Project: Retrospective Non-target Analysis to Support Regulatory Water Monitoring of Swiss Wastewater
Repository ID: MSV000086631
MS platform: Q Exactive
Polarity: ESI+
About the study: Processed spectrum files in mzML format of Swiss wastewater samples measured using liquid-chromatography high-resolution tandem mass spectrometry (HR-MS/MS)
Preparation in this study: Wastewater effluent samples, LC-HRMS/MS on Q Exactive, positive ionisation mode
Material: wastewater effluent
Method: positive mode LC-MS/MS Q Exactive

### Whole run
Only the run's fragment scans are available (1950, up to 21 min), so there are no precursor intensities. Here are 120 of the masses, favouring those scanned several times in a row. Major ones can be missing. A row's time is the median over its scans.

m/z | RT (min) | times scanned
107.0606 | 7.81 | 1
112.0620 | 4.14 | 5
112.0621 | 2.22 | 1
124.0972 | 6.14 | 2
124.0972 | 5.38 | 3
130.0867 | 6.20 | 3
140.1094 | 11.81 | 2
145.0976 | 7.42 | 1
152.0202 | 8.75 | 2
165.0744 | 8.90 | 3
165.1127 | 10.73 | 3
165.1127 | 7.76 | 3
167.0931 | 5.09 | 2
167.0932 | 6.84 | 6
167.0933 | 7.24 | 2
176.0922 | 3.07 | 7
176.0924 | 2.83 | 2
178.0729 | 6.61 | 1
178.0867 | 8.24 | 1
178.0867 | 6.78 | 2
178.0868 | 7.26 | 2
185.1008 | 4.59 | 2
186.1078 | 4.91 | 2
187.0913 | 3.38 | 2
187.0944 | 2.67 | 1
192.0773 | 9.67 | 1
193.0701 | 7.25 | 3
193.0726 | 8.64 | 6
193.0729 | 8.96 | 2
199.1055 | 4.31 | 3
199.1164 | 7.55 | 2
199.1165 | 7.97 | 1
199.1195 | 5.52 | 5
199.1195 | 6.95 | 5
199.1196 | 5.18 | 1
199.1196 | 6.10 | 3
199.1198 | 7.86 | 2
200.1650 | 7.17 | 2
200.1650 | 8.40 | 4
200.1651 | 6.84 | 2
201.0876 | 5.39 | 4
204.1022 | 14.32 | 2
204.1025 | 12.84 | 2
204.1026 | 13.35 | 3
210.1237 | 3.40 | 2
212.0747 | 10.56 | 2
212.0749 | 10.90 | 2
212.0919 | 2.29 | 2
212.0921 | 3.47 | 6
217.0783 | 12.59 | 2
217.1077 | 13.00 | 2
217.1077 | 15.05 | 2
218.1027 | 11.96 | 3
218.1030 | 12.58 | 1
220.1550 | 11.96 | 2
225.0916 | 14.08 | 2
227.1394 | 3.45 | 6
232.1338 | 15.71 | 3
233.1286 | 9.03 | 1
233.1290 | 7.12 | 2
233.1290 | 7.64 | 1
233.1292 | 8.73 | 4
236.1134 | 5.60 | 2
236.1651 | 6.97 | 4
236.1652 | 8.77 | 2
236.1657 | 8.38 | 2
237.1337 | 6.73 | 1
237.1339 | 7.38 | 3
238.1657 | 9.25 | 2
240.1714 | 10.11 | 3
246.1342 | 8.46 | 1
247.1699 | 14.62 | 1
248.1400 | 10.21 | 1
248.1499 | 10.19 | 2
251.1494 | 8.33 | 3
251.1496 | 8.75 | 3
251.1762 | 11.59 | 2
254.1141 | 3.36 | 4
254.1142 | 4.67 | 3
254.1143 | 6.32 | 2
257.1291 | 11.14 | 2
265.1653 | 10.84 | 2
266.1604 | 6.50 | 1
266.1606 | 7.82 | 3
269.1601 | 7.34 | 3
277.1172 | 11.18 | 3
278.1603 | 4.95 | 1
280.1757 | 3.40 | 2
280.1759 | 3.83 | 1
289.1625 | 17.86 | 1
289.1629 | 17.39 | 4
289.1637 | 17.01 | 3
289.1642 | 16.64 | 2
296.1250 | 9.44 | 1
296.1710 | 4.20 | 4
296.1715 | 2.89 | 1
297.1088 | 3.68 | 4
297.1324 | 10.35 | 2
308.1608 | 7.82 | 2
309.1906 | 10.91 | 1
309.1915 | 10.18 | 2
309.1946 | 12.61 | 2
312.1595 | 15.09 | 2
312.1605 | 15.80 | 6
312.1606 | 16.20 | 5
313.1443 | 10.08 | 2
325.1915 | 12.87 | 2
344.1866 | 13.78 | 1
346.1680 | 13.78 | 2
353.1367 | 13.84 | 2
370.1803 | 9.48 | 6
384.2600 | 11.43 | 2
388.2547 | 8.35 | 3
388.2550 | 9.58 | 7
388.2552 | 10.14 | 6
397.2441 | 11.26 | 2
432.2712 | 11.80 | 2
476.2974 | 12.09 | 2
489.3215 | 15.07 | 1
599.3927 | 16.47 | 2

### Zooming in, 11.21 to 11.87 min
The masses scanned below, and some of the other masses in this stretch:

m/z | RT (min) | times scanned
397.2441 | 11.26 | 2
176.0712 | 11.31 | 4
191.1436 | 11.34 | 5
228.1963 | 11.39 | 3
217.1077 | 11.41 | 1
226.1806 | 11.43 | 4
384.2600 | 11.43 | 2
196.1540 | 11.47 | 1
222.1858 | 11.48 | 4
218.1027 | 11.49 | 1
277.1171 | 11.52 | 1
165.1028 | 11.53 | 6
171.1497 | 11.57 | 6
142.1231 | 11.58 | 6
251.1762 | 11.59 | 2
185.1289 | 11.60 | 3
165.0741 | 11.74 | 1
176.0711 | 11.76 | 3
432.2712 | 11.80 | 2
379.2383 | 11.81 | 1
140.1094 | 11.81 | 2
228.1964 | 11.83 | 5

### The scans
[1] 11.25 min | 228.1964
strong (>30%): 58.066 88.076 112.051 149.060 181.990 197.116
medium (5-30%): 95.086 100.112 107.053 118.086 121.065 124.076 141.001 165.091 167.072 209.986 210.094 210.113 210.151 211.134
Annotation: Ion formula probably C13H26NO2+.

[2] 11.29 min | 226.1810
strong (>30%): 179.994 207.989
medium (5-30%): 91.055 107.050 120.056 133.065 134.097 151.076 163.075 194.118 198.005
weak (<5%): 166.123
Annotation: Ion formula probably C13H24NO2+. The call may need more than this one scan. Much of the strong signal is not assigned to this ion.

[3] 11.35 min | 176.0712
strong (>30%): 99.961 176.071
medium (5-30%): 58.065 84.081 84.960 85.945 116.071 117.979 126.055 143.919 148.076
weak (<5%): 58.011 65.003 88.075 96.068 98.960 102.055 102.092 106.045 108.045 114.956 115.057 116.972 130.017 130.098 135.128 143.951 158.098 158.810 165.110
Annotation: Ion formula probably C10H10NO2+. The call may need more than this one scan.

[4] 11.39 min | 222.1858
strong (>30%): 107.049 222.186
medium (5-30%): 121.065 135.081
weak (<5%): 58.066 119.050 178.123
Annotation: [M+H]+ of Tapentadol (C14H23NO); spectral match. CCC(c1cccc(O)c1)C(C)CN(C)C.
Assigned peaks: 58.066 = C3H8N+ dimethyliminium | 107.049 = C7H7O+ | 121.065 = C8H9O+ | 135.081 = C9H11O+ from *C(CC)c1cccc(O)c1 | 222.186 = C14H24NO+ (precursor)

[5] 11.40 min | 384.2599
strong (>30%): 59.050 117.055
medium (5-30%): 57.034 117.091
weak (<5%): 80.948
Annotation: Likely formula C17H34O8 ([M+NH4]+, ion C17H38NO8+).
Assigned peaks: 57.034 = C3H5O+ | 59.050 = C3H7O+ | 117.055 = C5H9O3+ | 117.091 = C6H13O2+

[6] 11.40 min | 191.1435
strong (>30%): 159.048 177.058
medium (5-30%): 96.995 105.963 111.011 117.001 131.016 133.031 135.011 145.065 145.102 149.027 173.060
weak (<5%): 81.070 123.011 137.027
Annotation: Ion formula probably C13H19O+. Much of the strong signal is not assigned to this ion.

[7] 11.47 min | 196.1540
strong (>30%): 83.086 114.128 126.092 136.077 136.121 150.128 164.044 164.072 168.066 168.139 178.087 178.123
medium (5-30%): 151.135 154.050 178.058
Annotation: Formula: undetermined. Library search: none.

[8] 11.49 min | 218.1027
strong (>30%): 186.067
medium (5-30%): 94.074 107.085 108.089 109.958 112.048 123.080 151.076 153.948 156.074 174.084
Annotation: Fragments with one fitting formula: 151.076 C9H11O2+. Formula: undetermined. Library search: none.

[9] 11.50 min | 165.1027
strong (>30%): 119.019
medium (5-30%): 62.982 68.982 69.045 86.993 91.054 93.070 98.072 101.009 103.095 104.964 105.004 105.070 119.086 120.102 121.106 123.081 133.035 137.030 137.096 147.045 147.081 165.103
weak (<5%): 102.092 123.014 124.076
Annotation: Composition C9H13N2O+; not identified further. This scan alone may not settle the call.

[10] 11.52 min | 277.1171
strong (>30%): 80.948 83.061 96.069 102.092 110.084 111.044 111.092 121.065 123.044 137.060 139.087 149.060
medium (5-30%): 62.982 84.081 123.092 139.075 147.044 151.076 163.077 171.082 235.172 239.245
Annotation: Fragments with one fitting formula: 151.076 C9H11O2+, 139.087 C7H11N2O+, 137.060 C8H9O2+, 123.092 C7H11N2+, 123.044 C7H7O2+, 121.065 C8H9O+, 111.092 C6H11N2+, 111.044 C6H7O2+, 102.092 C5H12NO+, 84.081 C5H10N+, 83.061 C4H7N2+. Formula: undetermined. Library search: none.

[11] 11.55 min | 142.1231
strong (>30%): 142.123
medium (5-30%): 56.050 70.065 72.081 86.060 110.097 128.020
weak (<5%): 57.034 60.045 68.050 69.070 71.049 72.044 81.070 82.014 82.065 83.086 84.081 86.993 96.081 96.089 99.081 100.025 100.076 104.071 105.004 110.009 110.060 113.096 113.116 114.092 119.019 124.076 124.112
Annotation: Composition C8H16NO+; not identified further.
Assigned peaks: 56.050 = C3H6N+ loss of C5H10O | 57.034 = C3H5O+ loss of C5H11N | 60.045 = C2H6NO+ loss of C6H10 | 68.050 = C4H6N+ loss of C4H10O | 69.070 = C5H9+ loss of C3H7NO | 70.065 = C4H8N+ loss of C4H8O | 71.049 = C4H7O+ loss of C4H9N | 72.044 = C3H6NO+ loss of C5H10 | 72.081 = C4H10N+ loss of C4H6O | 81.070 = C6H9+ loss of C2H7NO | 82.065 = C5H8N+ loss of C3H8O | 83.086 = C6H11+ loss of C2H5NO | 84.081 = C5H10N+ loss of C3H6O | 86.060 = C4H8NO+ loss of C4H8 | 96.081 = C6H10N+ loss of C2H6O | 99.081 = C6H11O+ loss of C2H5N | 100.076 = C5H10NO+ loss of C3H6 | 110.097 = C7H12N+ loss of CH4O | 113.096 = C7H13O+ loss of CH3N | 114.092 = C6H12NO+ loss of C2H4 | 124.112 = C8H14N+ loss of H2O | 142.123 = C8H16NO+ (precursor)

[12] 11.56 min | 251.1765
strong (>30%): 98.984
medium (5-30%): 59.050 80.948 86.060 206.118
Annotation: Precursor loses C2H7N to 206.118. Fragments with one fitting formula: 86.060 C4H8NO+, 59.050 C3H7O+. Formula: undetermined. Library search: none.

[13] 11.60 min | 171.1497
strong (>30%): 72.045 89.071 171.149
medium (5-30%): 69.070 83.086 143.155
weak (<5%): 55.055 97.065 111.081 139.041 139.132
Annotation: Tentatively 3-Cyclohexyl-1,1-dimethylurea, CN(C)C(=O)NC1CCCCC1 (C9H18N2O, [M+H]+).
Assigned peaks: 55.055 = C4H7+ | 69.070 = C5H9+ | 72.045 = C3H6NO+ loss of C6H13N | 83.086 = C6H11+ loss of C3H8N2O | 89.071 = C3H9N2O+ loss of C6H10 | 97.065 = C6H9O+ loss of C3H10N2 | 111.081 = C7H11O+ loss of C2H8N2 | 143.155 = C8H19N2+ loss of CO | 171.149 = C9H19N2O+ (precursor)
Ranked candidates for C9H18N2O [M+H]+: 3-Cyclohexyl-1,1-dimethylurea, CN(C)C(=O)NC1CCCCC1 0.63 | something else 0.37

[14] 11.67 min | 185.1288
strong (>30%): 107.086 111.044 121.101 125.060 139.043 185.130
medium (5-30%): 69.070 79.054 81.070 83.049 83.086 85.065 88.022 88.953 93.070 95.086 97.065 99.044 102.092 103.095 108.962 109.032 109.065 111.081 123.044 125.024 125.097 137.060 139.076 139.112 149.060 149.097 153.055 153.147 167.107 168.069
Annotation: Ion formula probably C9H17N2O2+. This scan alone may not settle the call.

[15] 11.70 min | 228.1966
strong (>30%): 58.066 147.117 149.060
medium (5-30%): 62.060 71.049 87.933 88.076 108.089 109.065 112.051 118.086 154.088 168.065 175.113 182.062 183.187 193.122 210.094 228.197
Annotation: Ion formula probably C13H26NO2+.
Assigned peaks: 58.066 = C3H8N+ | 62.060 = C2H8NO+ | 71.049 = C4H7O+ | 88.076 = C4H10NO+ | 109.065 = C7H9O+ | 118.086 = C5H12NO2+ | 147.117 = C11H15+ | 228.197 = C13H26NO2+ (precursor)

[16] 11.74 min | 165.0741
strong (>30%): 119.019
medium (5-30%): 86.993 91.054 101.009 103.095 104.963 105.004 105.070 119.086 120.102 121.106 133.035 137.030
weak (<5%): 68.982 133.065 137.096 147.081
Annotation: Fragments with one fitting formula: 119.086 C9H11+, 105.070 C8H9+, 91.054 C7H7+. Formula: undetermined. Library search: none.

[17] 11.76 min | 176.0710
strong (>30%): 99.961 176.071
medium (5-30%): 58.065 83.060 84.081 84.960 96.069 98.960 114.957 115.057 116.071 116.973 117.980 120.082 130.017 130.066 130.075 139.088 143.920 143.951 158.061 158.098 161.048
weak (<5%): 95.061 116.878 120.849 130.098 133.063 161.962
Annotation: Ion formula probably C10H10NO2+. The call may need more than this one scan.

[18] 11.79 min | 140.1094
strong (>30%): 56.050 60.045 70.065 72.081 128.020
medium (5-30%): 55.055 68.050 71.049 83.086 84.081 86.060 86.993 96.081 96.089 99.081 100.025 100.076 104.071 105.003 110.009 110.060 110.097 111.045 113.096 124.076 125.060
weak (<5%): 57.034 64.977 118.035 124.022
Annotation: Fragments with one fitting formula: 124.076 C7H10NO+, 110.097 C7H12N+, 110.060 C6H8NO+, 100.076 C5H10NO+, 99.081 C6H11O+, 96.081 C6H10N+, 84.081 C5H10N+, 56.050 C3H6N+. Formula: undetermined. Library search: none.

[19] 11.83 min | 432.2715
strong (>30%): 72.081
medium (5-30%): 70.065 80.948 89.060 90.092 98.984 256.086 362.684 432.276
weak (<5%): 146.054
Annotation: Fragments with one fitting formula: 90.092 C4H12NO+, 89.060 C4H9O2+, 72.081 C4H10N+, 70.065 C4H8N+. Tentative formulas, best first: C20H38N3O7+ 0.21. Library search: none.

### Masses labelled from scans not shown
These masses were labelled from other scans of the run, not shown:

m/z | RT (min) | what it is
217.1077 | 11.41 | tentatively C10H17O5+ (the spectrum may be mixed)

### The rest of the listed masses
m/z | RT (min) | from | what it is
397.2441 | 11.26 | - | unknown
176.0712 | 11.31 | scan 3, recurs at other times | tentatively C10H10NO2+ (perhaps background, or a peak's tail)
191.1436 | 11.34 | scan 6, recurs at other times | tentatively C13H19O+ (the spectrum may be mixed) (perhaps background, or a peak's tail)
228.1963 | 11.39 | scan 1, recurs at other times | tentatively C13H26NO2+ (perhaps background, or a peak's tail)
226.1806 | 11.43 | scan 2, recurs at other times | tentatively C13H24NO2+ (the spectrum may be mixed) (perhaps background, or a peak's tail)
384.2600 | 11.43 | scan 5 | probably C17H34O8 [M+NH4]+
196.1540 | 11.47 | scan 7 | unknown
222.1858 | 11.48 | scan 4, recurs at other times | putatively Tapentadol, C14H23NO [M+H]+ (perhaps background, or a peak's tail)
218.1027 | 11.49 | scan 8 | unknown
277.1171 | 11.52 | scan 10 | unknown
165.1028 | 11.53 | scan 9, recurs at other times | probably C9H13N2O+ (perhaps background, or a peak's tail)
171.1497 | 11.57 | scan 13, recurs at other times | tentatively 3-Cyclohexyl-1,1-dimethylurea, C9H18N2O [M+H]+ (perhaps background, or a peak's tail)
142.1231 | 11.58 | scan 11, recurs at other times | C8H16NO+ (perhaps background, or a peak's tail)
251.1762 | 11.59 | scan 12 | unknown
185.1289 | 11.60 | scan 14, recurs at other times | tentatively C9H17N2O2+ (perhaps background, or a peak's tail)
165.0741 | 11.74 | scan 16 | unknown
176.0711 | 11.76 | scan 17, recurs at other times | tentatively C10H10NO2+ (perhaps background, or a peak's tail)
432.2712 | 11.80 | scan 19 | unknown
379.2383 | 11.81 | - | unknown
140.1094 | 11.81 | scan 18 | unknown
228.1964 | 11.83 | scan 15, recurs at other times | tentatively C13H26NO2+ (perhaps background, or a peak's tail)